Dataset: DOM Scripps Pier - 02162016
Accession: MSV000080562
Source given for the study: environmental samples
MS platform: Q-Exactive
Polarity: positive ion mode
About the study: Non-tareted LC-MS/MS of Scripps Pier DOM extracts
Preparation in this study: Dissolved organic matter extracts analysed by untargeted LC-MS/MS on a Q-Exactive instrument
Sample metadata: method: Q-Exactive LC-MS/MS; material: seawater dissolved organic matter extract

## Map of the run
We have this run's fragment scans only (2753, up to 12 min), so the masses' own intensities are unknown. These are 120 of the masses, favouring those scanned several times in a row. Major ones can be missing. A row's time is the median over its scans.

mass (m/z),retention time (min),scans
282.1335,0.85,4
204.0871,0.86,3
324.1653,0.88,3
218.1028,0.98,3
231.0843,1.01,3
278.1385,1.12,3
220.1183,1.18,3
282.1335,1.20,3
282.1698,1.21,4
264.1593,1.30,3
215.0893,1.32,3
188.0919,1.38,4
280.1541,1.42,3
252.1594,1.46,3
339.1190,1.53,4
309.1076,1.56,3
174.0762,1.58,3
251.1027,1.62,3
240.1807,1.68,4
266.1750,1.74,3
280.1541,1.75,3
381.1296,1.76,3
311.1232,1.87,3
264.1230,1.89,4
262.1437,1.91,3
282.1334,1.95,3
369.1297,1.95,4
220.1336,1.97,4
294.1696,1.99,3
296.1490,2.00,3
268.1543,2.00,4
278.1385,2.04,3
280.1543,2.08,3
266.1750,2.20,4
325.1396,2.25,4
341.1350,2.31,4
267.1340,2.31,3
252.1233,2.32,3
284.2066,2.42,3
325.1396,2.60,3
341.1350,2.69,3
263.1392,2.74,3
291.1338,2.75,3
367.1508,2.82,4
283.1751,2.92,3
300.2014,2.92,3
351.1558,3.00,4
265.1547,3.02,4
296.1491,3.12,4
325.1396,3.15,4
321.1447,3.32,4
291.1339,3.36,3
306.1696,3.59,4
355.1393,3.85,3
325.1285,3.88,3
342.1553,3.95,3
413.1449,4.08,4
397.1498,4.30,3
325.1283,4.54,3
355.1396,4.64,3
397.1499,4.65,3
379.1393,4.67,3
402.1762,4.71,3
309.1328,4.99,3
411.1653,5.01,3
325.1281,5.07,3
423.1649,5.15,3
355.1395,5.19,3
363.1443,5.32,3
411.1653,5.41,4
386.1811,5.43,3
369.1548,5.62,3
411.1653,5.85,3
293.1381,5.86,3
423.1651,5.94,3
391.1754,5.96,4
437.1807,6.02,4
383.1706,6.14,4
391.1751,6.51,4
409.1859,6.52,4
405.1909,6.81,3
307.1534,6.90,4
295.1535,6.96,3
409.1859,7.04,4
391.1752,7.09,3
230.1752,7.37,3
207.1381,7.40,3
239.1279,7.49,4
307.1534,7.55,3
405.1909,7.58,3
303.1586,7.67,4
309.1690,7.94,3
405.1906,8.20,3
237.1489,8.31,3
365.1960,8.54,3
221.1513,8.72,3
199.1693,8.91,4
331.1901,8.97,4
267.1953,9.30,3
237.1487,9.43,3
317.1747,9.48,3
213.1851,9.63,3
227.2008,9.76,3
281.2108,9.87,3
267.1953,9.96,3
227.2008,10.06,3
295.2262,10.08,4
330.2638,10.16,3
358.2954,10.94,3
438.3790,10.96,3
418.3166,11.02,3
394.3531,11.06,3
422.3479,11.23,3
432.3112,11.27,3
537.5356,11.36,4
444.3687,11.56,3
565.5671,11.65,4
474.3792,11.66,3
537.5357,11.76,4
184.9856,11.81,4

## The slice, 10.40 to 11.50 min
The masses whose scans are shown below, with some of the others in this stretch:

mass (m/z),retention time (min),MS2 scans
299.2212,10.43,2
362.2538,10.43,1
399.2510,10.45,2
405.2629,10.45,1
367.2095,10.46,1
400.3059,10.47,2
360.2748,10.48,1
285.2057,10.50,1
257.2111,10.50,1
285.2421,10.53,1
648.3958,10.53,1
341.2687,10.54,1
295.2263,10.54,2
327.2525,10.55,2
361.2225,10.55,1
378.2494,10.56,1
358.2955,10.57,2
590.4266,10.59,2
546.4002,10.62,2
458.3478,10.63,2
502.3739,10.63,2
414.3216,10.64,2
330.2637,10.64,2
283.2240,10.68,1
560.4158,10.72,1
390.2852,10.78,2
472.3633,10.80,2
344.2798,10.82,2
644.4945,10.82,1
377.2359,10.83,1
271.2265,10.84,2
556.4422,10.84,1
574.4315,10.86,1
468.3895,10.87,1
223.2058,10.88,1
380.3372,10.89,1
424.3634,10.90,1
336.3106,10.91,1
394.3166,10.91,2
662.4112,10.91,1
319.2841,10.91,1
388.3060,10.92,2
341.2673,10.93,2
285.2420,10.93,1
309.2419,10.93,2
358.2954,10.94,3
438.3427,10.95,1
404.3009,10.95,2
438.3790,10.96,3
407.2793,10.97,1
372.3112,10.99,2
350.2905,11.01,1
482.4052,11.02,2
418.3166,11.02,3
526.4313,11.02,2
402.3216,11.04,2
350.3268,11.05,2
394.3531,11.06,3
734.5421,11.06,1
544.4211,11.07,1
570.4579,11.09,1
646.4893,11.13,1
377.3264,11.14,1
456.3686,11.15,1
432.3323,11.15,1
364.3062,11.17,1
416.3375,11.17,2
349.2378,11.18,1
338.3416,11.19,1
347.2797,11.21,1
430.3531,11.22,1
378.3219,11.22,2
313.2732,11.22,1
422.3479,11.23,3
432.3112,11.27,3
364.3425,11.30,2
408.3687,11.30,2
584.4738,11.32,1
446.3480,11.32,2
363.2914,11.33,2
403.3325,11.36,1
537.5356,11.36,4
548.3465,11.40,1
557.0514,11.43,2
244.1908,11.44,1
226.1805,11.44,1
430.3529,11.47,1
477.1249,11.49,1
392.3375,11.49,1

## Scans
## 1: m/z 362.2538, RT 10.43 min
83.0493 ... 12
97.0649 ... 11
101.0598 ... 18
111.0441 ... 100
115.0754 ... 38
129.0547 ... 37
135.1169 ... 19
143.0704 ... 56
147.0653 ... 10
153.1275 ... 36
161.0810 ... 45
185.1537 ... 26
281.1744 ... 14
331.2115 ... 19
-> Composition C18H36NO6+; not identified further. Confidence 1.00.
Peak assignments:
- 331.2115: C17H31O6+ (loss of CH5N)
- 281.1744: C16H25O4+
- 185.1537: C11H21O2+
- 161.0810: C7H13O4+
- 153.1275: C10H17O+
- 147.0653: C6H11O4+
- 143.0704: C7H11O3+
- 135.1169: C10H15+
- 129.0547: C6H9O3+
- 115.0754: C6H11O2+
- 111.0441: C6H7O2+
- 101.0598: C5H9O2+
- 97.0649: C6H9O+
- 83.0493: C5H7O+

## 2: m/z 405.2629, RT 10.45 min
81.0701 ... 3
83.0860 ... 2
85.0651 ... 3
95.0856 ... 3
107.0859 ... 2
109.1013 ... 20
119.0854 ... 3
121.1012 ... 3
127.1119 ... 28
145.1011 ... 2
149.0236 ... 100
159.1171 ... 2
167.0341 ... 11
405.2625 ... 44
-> C24H37O5+; most likely C24H36O5 as [M+H]+. No structure assigned. Confidence 0.96.
Possible structures for C24H36O5 [M+H]+ (probability):
- 7% 2-O-octanoyl 1-O-octyl benzene-1,2-dicarboxylate, CCCCCCCCOC(=O)c1ccccc1C(=O)OC(=O)CCCCCCC
- 5% CCCCC(CC)COC(=O)c1ccccc1C(=O)OCC(CC)CCC(C)=O (in silico)
- 3% CCCCCCCCOC(=O)c1ccccc1C(=O)OCCCCCCCC=O (in silico)
- 85% something else
Peak assignments:
- 405.2625: precursor
- 167.0341: C8H7O4+
- 149.0236: C8H5O3+
- 127.1119: C8H15O+
- 109.1013: C8H13+

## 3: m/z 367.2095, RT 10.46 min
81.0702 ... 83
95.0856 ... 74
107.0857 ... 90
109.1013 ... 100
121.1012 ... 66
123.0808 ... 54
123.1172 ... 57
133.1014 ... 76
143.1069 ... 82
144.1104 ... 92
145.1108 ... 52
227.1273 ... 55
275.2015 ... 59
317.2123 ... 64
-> Composition C18H32NaO6+; not identified further. This ion alone may not settle the call. Confidence 0.97.
Peak assignments:
- 275.2015: C18H27O2+
- 227.1273: C12H19O4+
- 143.1069: C8H15O2+
- 133.1014: C10H13+
- 123.1172: C9H15+
- 123.0808: C8H11O+
- 121.1012: C9H13+
- 109.1013: C8H13+
- 107.0857: C8H11+
- 95.0856: C7H11+
- 81.0702: C6H9+

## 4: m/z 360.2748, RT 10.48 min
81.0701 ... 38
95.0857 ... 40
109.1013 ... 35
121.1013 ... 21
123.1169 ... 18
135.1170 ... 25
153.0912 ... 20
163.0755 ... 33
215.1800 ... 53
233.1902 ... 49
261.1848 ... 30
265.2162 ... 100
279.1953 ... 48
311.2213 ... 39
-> C19H38NO5+; most likely C19H34O5 as [M+NH4]+. No structure assigned. Confidence 0.99.
Peak assignments:
- 311.2213: C18H31O4+
- 279.1953: C17H27O3+
- 265.2162: C17H29O2+
- 261.1848: C17H25O2+
- 233.1902: C16H25O+
- 215.1800: C16H23+
- 163.0755: C10H11O2+
- 153.0912: C9H13O2+
- 135.1170: C10H15+
- 123.1169: C9H15+
- 121.1013: C9H13+
- 109.1013: C8H13+
- 95.0857: C7H11+
- 81.0701: C6H9+

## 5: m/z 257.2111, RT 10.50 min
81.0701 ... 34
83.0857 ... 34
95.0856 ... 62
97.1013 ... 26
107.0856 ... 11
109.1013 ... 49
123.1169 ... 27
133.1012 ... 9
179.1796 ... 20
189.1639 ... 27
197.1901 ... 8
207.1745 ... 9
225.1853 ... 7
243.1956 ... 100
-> Composition C15H29O3+; not identified further. Confidence 1.00.
Peak assignments:
- 243.1956: C14H27O3+ (loss of CH2)
- 225.1853: C14H25O2+ (loss of CH4O)
- 207.1745: C14H23O+
- 197.1901: C13H25O+ (loss of C2H4O2)
- 189.1639: C14H21+
- 179.1796: C13H23+ (loss of C2H6O3)
- 133.1012: C10H13+
- 123.1169: C9H15+
- 109.1013: C8H13+
- 107.0856: C8H11+
- 97.1013: C7H13+
- 95.0856: C7H11+
- 83.0857: C6H11+
- 81.0701: C6H9+

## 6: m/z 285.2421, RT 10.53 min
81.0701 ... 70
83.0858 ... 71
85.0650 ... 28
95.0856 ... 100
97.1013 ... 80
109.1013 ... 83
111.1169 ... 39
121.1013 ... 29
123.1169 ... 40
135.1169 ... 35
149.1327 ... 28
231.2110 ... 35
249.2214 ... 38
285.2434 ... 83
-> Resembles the [M+H]+ spectrum of 16-hydroxypalmitic acid (O=C(O)CCCCCCCCCCCCCCCO, m/z 273.2424); the precursor differs by +C. 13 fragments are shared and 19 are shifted. Ion C17H33O3+, neutral C17H32O3. Treat the relationship as a lead only.
Peak assignments:
- 285.2434: precursor
- 249.2214: C17H29O+ (loss of 2 H2O)
- 231.2110: C17H27+ (loss of 3 H2O)
- 149.1327: C11H17+
- 135.1169: C10H15+
- 123.1169: C9H15+
- 121.1013: C9H13+
- 111.1169: C8H15+
- 109.1013: C8H13+
- 97.1013: C7H13+
- 95.0856: C7H11+
- 85.0650: C5H9O+
- 83.0858: C6H11+
- 81.0701: C6H9+

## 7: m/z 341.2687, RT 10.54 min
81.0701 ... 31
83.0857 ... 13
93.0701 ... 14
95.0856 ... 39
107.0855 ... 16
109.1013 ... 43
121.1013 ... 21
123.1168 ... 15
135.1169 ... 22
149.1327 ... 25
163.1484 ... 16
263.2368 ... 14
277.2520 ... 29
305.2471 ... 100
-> Composition C20H37O4+; not identified further. Confidence 1.00.
Peak assignments:
- 305.2471: C20H33O2+ (loss of 2 H2O)
- 277.2520: C19H33O+ (loss of CH2O2 + H2O)
- 263.2368: C18H31O+ (loss of C2H6O3)
- 163.1484: C12H19+
- 149.1327: C11H17+
- 135.1169: C10H15+
- 123.1168: C9H15+
- 121.1013: C9H13+
- 109.1013: C8H13+
- 107.0855: C8H11+
- 95.0856: C7H11+
- 93.0701: C7H9+
- 83.0857: C6H11+
- 81.0701: C6H9+

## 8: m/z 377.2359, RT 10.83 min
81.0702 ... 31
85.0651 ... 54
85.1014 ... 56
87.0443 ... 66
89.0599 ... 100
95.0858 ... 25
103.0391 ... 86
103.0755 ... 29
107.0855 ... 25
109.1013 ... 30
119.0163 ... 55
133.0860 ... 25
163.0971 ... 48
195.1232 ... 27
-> C19H37O5S+; most likely C19H36O5S as [M+H]+. No structure assigned. Confidence 0.86. Class: Carboxylic acids and derivatives. This scan alone may not settle the call.
Peak assignments:
- 195.1232: C8H19O5+
- 163.0971: C7H15O4+
- 119.0163: C4H7O2S+
- 109.1013: C8H13+
- 107.0855: C8H11+
- 103.0755: C5H11O2+
- 103.0391: C4H7O3+
- 95.0858: C7H11+
- 87.0443: C4H7O2+
- 85.1014: C6H13+
- 85.0651: C5H9O+
- 81.0702: C6H9+

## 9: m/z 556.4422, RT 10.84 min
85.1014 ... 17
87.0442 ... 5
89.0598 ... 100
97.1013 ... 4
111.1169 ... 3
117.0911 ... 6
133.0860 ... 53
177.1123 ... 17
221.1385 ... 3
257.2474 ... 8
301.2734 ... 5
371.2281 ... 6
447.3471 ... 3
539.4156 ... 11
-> [M+NH4]+ of C28H58O9; a weak lead is Octaethylene glycol monododecyl ether, CCCCCCCCCCCCOCCOCCOCCOCCOCCOCCOCCOCCO or something close to it. Confidence 0.58.
Peak assignments:
- 539.4156: C28H59O9+ (loss of NH3)
- 371.2281: C16H35O9+
- 301.2734: C18H37O3+
- 257.2474: C16H33O2+
- 177.1123: C8H17O4+
- 133.0860: C6H13O3+
- 117.0911: C6H13O2+
- 89.0598: C4H9O2+
- 87.0442: C4H7O2+
- 85.1014: C6H13+

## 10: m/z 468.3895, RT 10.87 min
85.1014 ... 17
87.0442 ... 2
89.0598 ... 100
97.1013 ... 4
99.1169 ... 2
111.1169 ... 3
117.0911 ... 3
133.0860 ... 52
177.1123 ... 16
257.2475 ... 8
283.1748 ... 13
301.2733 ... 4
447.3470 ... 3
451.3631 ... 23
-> C24H54NO7+; most likely C24H50O7 as [M+NH4]+. No structure assigned. Confidence 0.82.
Possible structures for C24H50O7 [M+NH4]+ (probability):
- 29% Hexaethylene glycol monododecyl ether, CCCCCCCCCCCCOCCOCCOCCOCCOCCOCCO
- 5% CCCCCCCCCCC(C)OCCOCCOCCOCCOCCOCCO (in silico)
- 66% something else
Peak assignments:
- 451.3631: C24H51O7+ (loss of NH3)
- 283.1748: C12H27O7+
- 257.2475: C16H33O2+
- 85.1014: C6H13+

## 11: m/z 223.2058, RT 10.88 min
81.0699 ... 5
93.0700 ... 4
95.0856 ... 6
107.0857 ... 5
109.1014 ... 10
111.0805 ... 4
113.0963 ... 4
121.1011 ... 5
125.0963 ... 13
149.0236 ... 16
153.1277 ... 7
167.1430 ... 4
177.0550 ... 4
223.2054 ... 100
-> Composition C15H27O+; not identified further. Confidence 0.97.
Peak assignments:
- 223.2054: precursor
- 167.1430: C11H19O+ (loss of C4H8)
- 153.1277: C10H17O+ (loss of C5H10)
- 125.0963: C8H13O+ (loss of C7H14)
- 121.1011: C9H13+
- 113.0963: C7H13O+
- 111.0805: C7H11O+
- 109.1014: C8H13+
- 107.0857: C8H11+
- 95.0856: C7H11+
- 93.0700: C7H9+
- 81.0699: C6H9+

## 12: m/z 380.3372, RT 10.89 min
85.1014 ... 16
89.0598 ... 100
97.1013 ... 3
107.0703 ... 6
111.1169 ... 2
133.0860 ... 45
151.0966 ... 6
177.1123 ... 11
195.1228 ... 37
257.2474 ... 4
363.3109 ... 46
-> Likely 3,6,9,12-Tetraoxatetracosan-1-ol, CCCCCCCCCCCCOCCOCCOCCOCCO or a close isomer (C20H42O5, [M+NH4]+). Confidence 0.83.
Peak assignments:
- 363.3109: C20H43O5+ (loss of NH3)
- 195.1228: C8H19O5+
- 151.0966: C6H15O4+
- 107.0703: C4H11O3+
- 85.1014: C6H13+

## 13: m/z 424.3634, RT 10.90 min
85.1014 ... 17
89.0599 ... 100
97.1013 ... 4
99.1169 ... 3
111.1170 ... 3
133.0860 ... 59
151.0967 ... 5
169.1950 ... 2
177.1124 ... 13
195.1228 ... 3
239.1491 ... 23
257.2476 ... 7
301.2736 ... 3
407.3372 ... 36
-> Likely Laureth-5, CCCCCCCCCCCCOCCOCCOCCOCCOCCO or a close isomer (C22H46O6, [M+NH4]+). Confidence 0.82. Class: Organooxygen compounds.
Peak assignments:
- 407.3372: C22H47O6+ (loss of NH3)
- 239.1491: C10H23O6+
- 151.0967: C6H15O4+
- 85.1014: C6H13+

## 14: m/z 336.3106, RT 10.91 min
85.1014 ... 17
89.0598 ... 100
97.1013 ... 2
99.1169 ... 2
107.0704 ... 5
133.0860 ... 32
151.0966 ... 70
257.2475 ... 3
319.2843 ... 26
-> Likely Triethylene Glycol Monododecyl Ether, CCCCCCCCCCCCOCCOCCOCCO or a close isomer (C18H38O4, [M+NH4]+). Confidence 0.72.
Peak assignments:
- 319.2843: C18H39O4+ (loss of NH3)
- 151.0966: C6H15O4+
- 107.0704: C4H11O3+
- 85.1014: C6H13+

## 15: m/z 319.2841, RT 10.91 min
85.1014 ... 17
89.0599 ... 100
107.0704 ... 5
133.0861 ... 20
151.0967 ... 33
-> Elutes with scan 14, and together they fit one molecule, C18H38O4, as [M+NH4]+ there and [M+H]+ here. Level 2: Triethylene Glycol Monododecyl Ether | C18H38O4 | [M+H]+ | CCCCCCCCCCCCOCCOCCOCCO Chain, branch and double-bond positions are not determined.
Peak assignments:
- 151.0967: C6H15O4+
- 107.0704: C4H11O3+
- 85.1014: C6H13+

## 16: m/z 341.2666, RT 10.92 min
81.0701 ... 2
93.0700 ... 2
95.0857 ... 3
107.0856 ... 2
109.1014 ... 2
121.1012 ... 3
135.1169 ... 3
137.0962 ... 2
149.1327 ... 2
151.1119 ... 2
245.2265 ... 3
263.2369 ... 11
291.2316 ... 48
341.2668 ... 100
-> Elutes with scan 14, and together they fit one molecule, C18H38O4, as [M+NH4]+ there and [M+Na]+ here. So this ion is probably C18H38NaO4+.

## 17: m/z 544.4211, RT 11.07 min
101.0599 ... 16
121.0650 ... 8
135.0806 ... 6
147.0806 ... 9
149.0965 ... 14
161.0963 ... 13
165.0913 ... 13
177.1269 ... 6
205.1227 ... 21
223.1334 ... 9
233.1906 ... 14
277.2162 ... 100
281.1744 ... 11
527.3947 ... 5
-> C30H58NO7+; most likely C30H54O7 as [M+NH4]+. No structure assigned. Confidence 0.94.
Peak assignments:
- 527.3947: C30H55O7+ (loss of NH3)
- 281.1744: C16H25O4+
- 277.2162: C18H29O2+
- 233.1906: C16H25O+
- 223.1334: C13H19O3+
- 205.1227: C13H17O2+
- 177.1269: C12H17O+
- 165.0913: C10H13O2+
- 161.0963: C11H13O+
- 149.0965: C10H13O+
- 147.0806: C10H11O+
- 135.0806: C9H11O+
- 121.0650: C8H9O+
- 101.0599: C5H9O2+

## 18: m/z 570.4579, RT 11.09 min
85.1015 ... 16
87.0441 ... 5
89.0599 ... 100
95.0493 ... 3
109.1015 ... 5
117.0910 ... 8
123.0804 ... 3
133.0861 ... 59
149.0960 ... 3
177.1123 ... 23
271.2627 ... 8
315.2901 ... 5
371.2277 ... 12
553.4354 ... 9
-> C29H64NO9+; most likely C29H60O9 as [M+NH4]+. No structure assigned. Confidence 0.96.
Peak assignments:
- 371.2277: C16H35O9+
- 271.2627: C17H35O2+
- 177.1123: C8H17O4+
- 133.0861: C6H13O3+
- 117.0910: C6H13O2+
- 109.1015: C8H13+
- 89.0599: C4H9O2+
- 87.0441: C4H7O2+
- 85.1015: C6H13+

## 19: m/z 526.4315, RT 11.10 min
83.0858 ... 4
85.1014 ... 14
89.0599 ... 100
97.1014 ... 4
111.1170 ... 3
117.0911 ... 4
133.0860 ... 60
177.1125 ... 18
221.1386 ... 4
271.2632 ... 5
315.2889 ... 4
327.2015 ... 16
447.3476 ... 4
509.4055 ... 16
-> C27H60NO8+; most likely C27H56O8 as [M+NH4]+. No structure assigned. Confidence 0.96.
Possible structures for C27H56O8 [M+NH4]+ (probability):
- 19% CCCCCCCCCCCCCOCCOCCOCCOCCOCCOCCOCCO
- 10% CCCCCCCCCCCC(C)OCCOCCOCCOCCOCCOCCOCCO (in silico)
- 71% something else
Peak assignments:
- 509.4055: C27H57O8+ (loss of NH3)
- 327.2015: C14H31O8+
- 271.2632: C17H35O2+
- 117.0911: C6H13O2+
- 97.1014: C7H13+
- 85.1014: C6H13+
- 83.0858: C6H11+

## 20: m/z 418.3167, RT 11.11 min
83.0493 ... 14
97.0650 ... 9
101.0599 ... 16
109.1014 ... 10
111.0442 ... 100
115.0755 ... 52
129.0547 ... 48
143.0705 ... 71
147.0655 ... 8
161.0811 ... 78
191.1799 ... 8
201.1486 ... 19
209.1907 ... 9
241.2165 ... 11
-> C22H44NO6+; most likely C22H40O6 as [M+NH4]+. No structure assigned. Confidence 0.99.
Peak assignments:
- 241.2165: C15H29O2+
- 209.1907: C14H25O+
- 201.1486: C11H21O3+
- 191.1799: C14H23+
- 161.0811: C7H13O4+
- 147.0655: C6H11O4+
- 143.0705: C7H11O3+
- 129.0547: C6H9O3+
- 115.0755: C6H11O2+
- 111.0442: C6H7O2+
- 109.1014: C8H13+
- 101.0599: C5H9O2+
- 97.0650: C6H9O+
- 83.0493: C5H7O+

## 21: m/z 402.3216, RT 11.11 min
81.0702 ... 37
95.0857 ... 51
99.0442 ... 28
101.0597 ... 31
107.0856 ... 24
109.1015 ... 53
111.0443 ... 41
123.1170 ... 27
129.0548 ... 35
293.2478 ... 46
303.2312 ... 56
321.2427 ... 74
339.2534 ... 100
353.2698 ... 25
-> Composition C22H44NO5+; not identified further. Confidence 0.91.
Peak assignments:
- 353.2698: C21H37O4+
- 339.2534: C20H35O4+
- 321.2427: C20H33O3+
- 303.2312: C20H31O2+
- 293.2478: C19H33O2+
- 129.0548: C6H9O3+
- 123.1170: C9H15+
- 111.0443: C6H7O2+
- 109.1015: C8H13+
- 107.0856: C8H11+
- 101.0597: C5H9O2+
- 99.0442: C5H7O2+
- 95.0857: C7H11+
- 81.0702: C6H9+

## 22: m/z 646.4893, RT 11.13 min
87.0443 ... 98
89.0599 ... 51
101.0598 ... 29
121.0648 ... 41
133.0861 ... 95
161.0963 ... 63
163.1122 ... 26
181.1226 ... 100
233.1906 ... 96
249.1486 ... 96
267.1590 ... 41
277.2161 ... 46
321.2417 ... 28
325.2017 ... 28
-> C35H68NO9+; most likely C35H64O9 as [M+NH4]+. No structure assigned. Confidence 0.92.
Peak assignments:
- 325.2017: C18H29O5+
- 321.2417: C20H33O3+
- 277.2161: C18H29O2+
- 267.1590: C15H23O4+
- 249.1486: C15H21O3+
- 233.1906: C16H25O+
- 181.1226: C11H17O2+
- 163.1122: C11H15O+
- 161.0963: C11H13O+
- 121.0648: C8H9O+
- 101.0598: C5H9O2+
- 87.0443: C4H7O2+

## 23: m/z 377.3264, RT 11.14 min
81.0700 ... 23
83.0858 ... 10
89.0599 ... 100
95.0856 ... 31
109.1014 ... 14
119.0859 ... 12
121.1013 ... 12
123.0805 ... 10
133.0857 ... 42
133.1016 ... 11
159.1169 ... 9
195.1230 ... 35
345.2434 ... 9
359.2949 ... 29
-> C21H45O5+; most likely C21H44O5 as [M+H]+. No structure assigned. Confidence 0.92.
Possible structures for C21H44O5 [M+H]+ (probability):
- 10% 2-[2-[2-(2-tridecoxyethoxy)ethoxy]ethoxy]ethanol, CCCCCCCCCCCCCOCCOCCOCCOCCO
- 90% something else
Peak assignments:
- 195.1230: C8H19O5+
- 159.1169: C12H15+
- 133.1016: C10H13+
- 123.0805: C8H11O+
- 121.1013: C9H13+
- 119.0859: C9H11+
- 109.1014: C8H13+
- 95.0856: C7H11+
- 83.0858: C6H11+
- 81.0700: C6H9+

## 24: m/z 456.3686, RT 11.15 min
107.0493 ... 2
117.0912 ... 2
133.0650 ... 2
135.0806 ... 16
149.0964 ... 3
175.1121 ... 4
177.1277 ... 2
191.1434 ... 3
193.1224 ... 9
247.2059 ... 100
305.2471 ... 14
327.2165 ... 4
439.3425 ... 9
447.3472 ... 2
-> C26H50NO5+; most likely C26H46O5 as [M+NH4]+. No structure assigned. Confidence 0.88.
Possible structures for C26H46O5 [M+NH4]+ (probability):
- 11% CC(O)COC(C)COC(C)COC(C)COc1ccc(C(C)(C)CC(C)(C)C)cc1 (in silico)
- 89% something else
Peak assignments:
- 439.3425: C26H47O5+ (loss of NH3)
- 247.2059: C17H27O+
- 193.1224: C12H17O2+
- 175.1121: C12H15O+
- 135.0806: C9H11O+

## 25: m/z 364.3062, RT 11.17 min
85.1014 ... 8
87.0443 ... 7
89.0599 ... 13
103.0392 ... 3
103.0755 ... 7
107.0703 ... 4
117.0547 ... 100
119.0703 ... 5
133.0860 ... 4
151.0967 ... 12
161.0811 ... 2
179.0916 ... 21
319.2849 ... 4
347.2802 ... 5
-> [M+NH4]+ of C19H38O5; a weak lead is methyl 2-[2-(2-dodecoxyethoxy)ethoxy]acetate, CCCCCCCCCCCCOCCOCCOCC(=O)OC or something close to it. Confidence 0.55.
Peak assignments:
- 347.2802: C19H39O5+ (loss of NH3)
- 319.2849: C18H39O4+ (loss of CH3NO)
- 179.0916: C7H15O5+
- 151.0967: C6H15O4+
- 119.0703: C5H11O3+
- 117.0547: C5H9O3+
- 103.0755: C5H11O2+
- 87.0443: C4H7O2+
- 85.1014: C6H13+

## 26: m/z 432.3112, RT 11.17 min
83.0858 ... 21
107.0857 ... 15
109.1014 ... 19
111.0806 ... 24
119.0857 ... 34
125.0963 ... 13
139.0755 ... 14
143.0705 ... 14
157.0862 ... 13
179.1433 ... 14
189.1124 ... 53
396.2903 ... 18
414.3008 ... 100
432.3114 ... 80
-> Composition C26H42NO4+; not identified further. Confidence 1.00.
Peak assignments:
- 432.3114: precursor
- 414.3008: C26H40NO3+ (loss of H2O)
- 396.2903: C26H38NO2+ (loss of 2 H2O)
- 189.1124: C9H17O4+
- 179.1433: C12H19O+
- 157.0862: C8H13O3+
- 143.0705: C7H11O3+
- 139.0755: C8H11O2+
- 125.0963: C8H13O+
- 119.0857: C9H11+
- 111.0806: C7H11O+
- 109.1014: C8H13+
- 107.0857: C8H11+
- 83.0858: C6H11+

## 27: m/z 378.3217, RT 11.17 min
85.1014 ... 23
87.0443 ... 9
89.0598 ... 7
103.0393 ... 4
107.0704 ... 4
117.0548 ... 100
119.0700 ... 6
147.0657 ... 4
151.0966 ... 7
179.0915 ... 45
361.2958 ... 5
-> [M+NH4]+ of C20H40O5; a weak lead is methyl 2-[2-(2-tridecoxyethoxy)ethoxy]acetate, CCCCCCCCCCCCCOCCOCCOCC(=O)OC or something close to it. Confidence 0.54.
Peak assignments:
- 361.2958: C20H41O5+ (loss of NH3)
- 179.0915: C7H15O5+
- 151.0966: C6H15O4+
- 119.0700: C5H11O3+
- 117.0548: C5H9O3+
- 107.0704: C4H11O3+
- 87.0443: C4H7O2+
- 85.1014: C6H13+

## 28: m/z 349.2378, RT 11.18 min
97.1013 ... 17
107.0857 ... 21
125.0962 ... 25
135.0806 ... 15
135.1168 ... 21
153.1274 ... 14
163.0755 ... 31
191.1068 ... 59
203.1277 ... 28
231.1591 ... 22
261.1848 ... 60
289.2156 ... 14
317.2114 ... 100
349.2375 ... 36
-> Composition C21H33O4+; not identified further. Confidence 1.00.
Peak assignments:
- 349.2375: precursor
- 317.2114: C20H29O3+ (loss of CH4O)
- 289.2156: C19H29O2+ (loss of C2H4O2)
- 261.1848: C17H25O2+ (loss of C4H8O2)
- 231.1591: C12H23O4+
- 203.1277: C10H19O4+
- 191.1068: C12H15O2+
- 163.0755: C10H11O2+
- 153.1274: C10H17O+
- 135.1168: C10H15+
- 135.0806: C9H11O+
- 125.0962: C8H13O+
- 107.0857: C8H11+
- 97.1013: C7H13+

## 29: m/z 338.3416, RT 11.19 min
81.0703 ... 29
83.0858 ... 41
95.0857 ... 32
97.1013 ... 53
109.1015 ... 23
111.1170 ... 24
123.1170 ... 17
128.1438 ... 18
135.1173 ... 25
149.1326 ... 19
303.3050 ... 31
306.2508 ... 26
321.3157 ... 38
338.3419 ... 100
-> C22H44NO+; most likely C22H43NO as [M+H]+. No structure assigned. Confidence 0.96. Class: Fatty Acyls.
Peak assignments:
- 338.3419: precursor
- 321.3157: C22H41O+ (loss of NH3)
- 303.3050: C22H39+ (loss of H2O + NH3)
- 149.1326: C11H17+
- 135.1173: C10H15+
- 128.1438: C8H18N+
- 123.1170: C9H15+
- 111.1170: C8H15+
- 109.1015: C8H13+
- 97.1013: C7H13+
- 95.0857: C7H11+
- 83.0858: C6H11+
- 81.0703: C6H9+

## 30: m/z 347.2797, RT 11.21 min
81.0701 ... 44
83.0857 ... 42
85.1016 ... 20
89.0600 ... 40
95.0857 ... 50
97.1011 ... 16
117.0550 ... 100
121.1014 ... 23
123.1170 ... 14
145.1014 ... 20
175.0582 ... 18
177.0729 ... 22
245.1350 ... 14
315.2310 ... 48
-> Elutes with scan 25, and the two masses fit one molecule, C19H38O5, as [M+NH4]+ there and [M+H]+ here. So this ion is probably C19H39O5+.
Peak assignments:
- 145.1014: C11H13+
- 123.1170: C9H15+
- 121.1014: C9H13+
- 117.0550: C5H9O3+
- 97.1011: C7H13+
- 95.0857: C7H11+
- 85.1016: C6H13+
- 83.0857: C6H11+
- 81.0701: C6H9+

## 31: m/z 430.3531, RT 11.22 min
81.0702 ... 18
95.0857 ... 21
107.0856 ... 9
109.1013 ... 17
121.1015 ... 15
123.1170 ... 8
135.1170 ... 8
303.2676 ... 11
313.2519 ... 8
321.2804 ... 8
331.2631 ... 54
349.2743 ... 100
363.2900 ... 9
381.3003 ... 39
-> Composition C24H48NO5+; not identified further. Confidence 1.00.
Peak assignments:
- 381.3003: C23H41O4+
- 363.2900: C23H39O3+
- 349.2743: C22H37O3+
- 331.2631: C22H35O2+
- 321.2804: C21H37O2+
- 313.2519: C22H33O+
- 303.2676: C21H35O+
- 135.1170: C10H15+
- 123.1170: C9H15+
- 121.1015: C9H13+
- 109.1013: C8H13+
- 107.0856: C8H11+
- 95.0857: C7H11+
- 81.0702: C6H9+

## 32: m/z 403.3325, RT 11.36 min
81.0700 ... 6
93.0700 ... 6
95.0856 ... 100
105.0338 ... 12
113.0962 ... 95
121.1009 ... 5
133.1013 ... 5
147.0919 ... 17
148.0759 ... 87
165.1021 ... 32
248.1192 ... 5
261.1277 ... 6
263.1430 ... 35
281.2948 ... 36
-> Formula candidates: C25H43N2O2+, score 0.56. The first would be C25H42N2O2 as [M+H]+. Assuming C25H43N2O2+: fragment formulas: 281.2948 C18H37N2+, 165.1021 C9H13N2O+, 148.0759 C9H10NO+, 147.0919 C9H11N2+, 133.1013 C10H13+, 121.1009 C9H13+, 113.0962 C7H13O+, 105.0338 C7H5O+, 95.0856 C7H11+, 93.0700 C7H9+, 81.0700 C6H9+.

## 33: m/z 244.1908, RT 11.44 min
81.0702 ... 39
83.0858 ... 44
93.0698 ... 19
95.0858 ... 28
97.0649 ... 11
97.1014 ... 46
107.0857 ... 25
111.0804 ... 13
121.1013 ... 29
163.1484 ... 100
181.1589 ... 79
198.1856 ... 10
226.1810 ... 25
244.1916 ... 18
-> Composition C13H26NO3+; not identified further. Confidence 1.00.
Peak assignments:
- 244.1916: precursor
- 226.1810: C13H24NO2+ (loss of H2O)
- 198.1856: C12H24NO+ (loss of CH2O2)
- 181.1589: C12H21O+ (loss of CH5NO2)
- 163.1484: C12H19+
- 121.1013: C9H13+
- 111.0804: C7H11O+
- 107.0857: C8H11+
- 97.1014: C7H13+
- 97.0649: C6H9O+
- 95.0858: C7H11+
- 93.0698: C7H9+
- 83.0858: C6H11+
- 81.0702: C6H9+

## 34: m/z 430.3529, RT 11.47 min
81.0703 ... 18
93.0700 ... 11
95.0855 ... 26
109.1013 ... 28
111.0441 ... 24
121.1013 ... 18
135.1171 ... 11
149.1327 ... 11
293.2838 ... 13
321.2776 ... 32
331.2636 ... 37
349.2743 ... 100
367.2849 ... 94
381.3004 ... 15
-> C24H48NO5+; most likely C24H44O5 as [M+NH4]+. No structure assigned. Confidence 0.99.
Possible structures for C24H44O5 [M+NH4]+ (probability):
- 17% CCCCCCCCCCCCCCCCC1(OC)C=CC(CC(=O)OC)OO1
- 83% something else
Peak assignments:
- 381.3004: C23H41O4+
- 367.2849: C22H39O4+
- 349.2743: C22H37O3+
- 331.2636: C22H35O2+
- 293.2838: C20H37O+
- 149.1327: C11H17+
- 135.1171: C10H15+
- 121.1013: C9H13+
- 111.0441: C6H7O2+
- 109.1013: C8H13+
- 95.0855: C7H11+
- 93.0700: C7H9+
- 81.0703: C6H9+

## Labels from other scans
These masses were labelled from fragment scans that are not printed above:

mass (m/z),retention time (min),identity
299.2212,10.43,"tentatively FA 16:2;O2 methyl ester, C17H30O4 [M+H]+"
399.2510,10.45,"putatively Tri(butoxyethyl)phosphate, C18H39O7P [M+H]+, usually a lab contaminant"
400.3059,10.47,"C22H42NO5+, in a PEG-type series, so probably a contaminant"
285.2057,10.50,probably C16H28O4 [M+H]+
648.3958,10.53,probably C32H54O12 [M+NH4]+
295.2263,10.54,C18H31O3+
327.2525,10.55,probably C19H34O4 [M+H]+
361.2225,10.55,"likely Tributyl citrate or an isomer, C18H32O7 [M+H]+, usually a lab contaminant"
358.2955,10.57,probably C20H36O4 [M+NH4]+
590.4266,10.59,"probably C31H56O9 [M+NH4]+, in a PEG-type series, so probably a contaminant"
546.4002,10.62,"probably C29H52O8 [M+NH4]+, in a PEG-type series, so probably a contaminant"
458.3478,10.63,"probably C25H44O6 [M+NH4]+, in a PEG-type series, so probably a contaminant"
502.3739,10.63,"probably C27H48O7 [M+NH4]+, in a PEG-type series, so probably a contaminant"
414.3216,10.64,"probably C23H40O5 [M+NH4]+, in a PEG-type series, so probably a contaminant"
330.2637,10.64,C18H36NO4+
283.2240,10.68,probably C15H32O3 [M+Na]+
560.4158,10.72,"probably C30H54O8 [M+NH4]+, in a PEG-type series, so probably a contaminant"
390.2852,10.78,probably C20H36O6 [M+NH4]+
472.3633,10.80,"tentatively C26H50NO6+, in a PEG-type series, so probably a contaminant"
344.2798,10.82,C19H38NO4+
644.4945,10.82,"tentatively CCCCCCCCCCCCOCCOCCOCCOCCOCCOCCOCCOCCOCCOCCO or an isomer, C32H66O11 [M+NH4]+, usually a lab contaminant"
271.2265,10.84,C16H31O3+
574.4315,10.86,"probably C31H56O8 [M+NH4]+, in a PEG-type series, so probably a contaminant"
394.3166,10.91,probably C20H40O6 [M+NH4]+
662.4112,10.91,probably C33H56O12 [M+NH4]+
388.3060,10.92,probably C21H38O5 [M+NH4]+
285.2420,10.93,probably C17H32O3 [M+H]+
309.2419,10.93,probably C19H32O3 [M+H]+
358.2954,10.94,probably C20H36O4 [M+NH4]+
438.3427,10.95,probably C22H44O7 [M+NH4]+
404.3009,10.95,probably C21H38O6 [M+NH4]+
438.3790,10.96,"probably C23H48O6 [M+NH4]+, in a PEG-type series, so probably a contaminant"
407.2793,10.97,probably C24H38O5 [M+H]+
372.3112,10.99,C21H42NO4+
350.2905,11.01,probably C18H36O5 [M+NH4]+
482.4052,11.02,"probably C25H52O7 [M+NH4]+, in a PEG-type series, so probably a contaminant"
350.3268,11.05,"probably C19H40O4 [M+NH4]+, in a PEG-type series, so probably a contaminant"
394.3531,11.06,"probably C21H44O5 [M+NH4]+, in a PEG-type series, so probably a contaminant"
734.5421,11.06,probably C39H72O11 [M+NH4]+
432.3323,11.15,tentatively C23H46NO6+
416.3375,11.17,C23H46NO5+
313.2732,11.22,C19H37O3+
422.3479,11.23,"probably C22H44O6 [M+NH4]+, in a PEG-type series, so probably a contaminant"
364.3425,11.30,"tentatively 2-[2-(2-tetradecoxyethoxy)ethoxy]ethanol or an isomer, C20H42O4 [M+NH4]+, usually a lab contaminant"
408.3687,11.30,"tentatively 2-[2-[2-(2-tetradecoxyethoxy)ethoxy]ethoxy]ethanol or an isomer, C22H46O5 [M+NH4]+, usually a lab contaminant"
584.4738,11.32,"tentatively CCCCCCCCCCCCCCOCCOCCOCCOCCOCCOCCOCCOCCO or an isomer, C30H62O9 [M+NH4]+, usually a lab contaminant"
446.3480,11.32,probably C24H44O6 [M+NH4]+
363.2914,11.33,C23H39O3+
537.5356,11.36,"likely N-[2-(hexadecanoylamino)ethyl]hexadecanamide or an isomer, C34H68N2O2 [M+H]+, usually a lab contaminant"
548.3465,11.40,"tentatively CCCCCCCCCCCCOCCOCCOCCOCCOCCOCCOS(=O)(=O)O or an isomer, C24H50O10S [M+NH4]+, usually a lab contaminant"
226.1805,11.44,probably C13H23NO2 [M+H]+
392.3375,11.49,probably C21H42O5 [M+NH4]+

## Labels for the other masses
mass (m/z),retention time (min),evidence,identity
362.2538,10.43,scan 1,C18H36NO6+
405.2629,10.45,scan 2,probably C24H36O5 [M+H]+
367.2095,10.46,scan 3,probably C18H32NaO6+
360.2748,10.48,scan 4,probably C19H34O5 [M+NH4]+
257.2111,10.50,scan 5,C15H29O3+
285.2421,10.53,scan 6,probably C17H32O3 [M+H]+
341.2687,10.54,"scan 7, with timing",probably [M+H]+ of the molecule that gives 358.2955 (C20H36O4)
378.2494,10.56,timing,"probably [M+NH4]+ of the molecule that gives 361.2225 (likely Tributyl citrate or an isomer), usually a lab contaminant"
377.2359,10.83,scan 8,probably C19H36O5S [M+H]+
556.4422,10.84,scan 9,"tentatively Octaethylene glycol monododecyl ether or an isomer, C28H58O9 [M+NH4]+, usually a lab contaminant"
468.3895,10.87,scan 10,"probably C24H50O7 [M+NH4]+, in a PEG-type series, so probably a contaminant"
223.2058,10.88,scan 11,C15H27O+
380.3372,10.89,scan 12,"likely 3,6,9,12-Tetraoxatetracosan-1-ol or an isomer, C20H42O5 [M+NH4]+, usually a lab contaminant"
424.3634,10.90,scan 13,"likely Laureth-5 or an isomer, C22H46O6 [M+NH4]+, usually a lab contaminant"
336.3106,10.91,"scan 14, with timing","probably [M+NH4]+ of the molecule that gives 319.2841 (putatively Triethylene Glycol Monododecyl Ether or an isomer), usually a lab contaminant"
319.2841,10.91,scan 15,"putatively Triethylene Glycol Monododecyl Ether or an isomer, C18H38O4 [M+H]+, usually a lab contaminant"
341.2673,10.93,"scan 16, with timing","probably [M+Na]+ of the molecule that gives 319.2841 (putatively Triethylene Glycol Monododecyl Ether or an isomer), usually a lab contaminant"
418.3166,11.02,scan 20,probably C22H40O6 [M+NH4]+
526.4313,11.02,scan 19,"probably C27H56O8 [M+NH4]+, in a PEG-type series, so probably a contaminant"
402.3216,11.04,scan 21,C22H44NO5+
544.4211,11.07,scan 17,"probably C30H54O7 [M+NH4]+, in a PEG-type series, so probably a contaminant"
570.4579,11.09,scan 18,"probably C29H60O9 [M+NH4]+, in a PEG-type series, so probably a contaminant"
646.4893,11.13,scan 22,probably C35H64O9 [M+NH4]+
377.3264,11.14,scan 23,probably C21H44O5 [M+H]+
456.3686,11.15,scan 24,probably C26H46O5 [M+NH4]+
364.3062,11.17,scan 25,"tentatively methyl 2-[2-(2-dodecoxyethoxy)ethoxy]acetate or an isomer, C19H38O5 [M+NH4]+, usually a lab contaminant"
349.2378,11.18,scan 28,C21H33O4+
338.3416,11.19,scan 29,probably C22H43NO [M+H]+
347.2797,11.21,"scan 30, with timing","probably [M+H]+ of the molecule that gives 364.3062 (tentatively methyl 2-[2-(2-dodecoxyethoxy)ethoxy]acetate or an isomer), usually a lab contaminant"
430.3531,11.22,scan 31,C24H48NO5+
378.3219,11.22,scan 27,"tentatively methyl 2-[2-(2-tridecoxyethoxy)ethoxy]acetate or an isomer, C20H40O5 [M+NH4]+, usually a lab contaminant"
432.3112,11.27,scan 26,C26H42NO4+
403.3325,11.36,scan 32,unknown
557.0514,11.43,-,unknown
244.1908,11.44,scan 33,C13H26NO3+
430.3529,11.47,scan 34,probably C24H44O5 [M+NH4]+
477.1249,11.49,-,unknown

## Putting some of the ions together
- At 10.55 min, 2 masses probably come from one molecule, likely Tributyl citrate or an isomer (C18H32O7), usually a lab contaminant: 361.2225 [M+H]+ and 378.2494 [M+NH4]+.
- At 10.57 min, 2 masses probably come from one molecule, C20H36O4: 358.2955 [M+NH4]+ and 341.2687 [M+H]+.
- At 10.91 min, 3 masses probably come from one molecule, putatively Triethylene Glycol Monododecyl Ether or an isomer (C18H38O4), usually a lab contaminant: 319.2841 [M+H]+, 341.2673 [M+Na]+ and 336.3106 [M+NH4]+.
- At 11.17 min, 2 masses probably come from one molecule, tentatively methyl 2-[2-(2-dodecoxyethoxy)ethoxy]acetate or an isomer (C19H38O5), usually a lab contaminant: 364.3062 [M+NH4]+ and 347.2797 [M+H]+.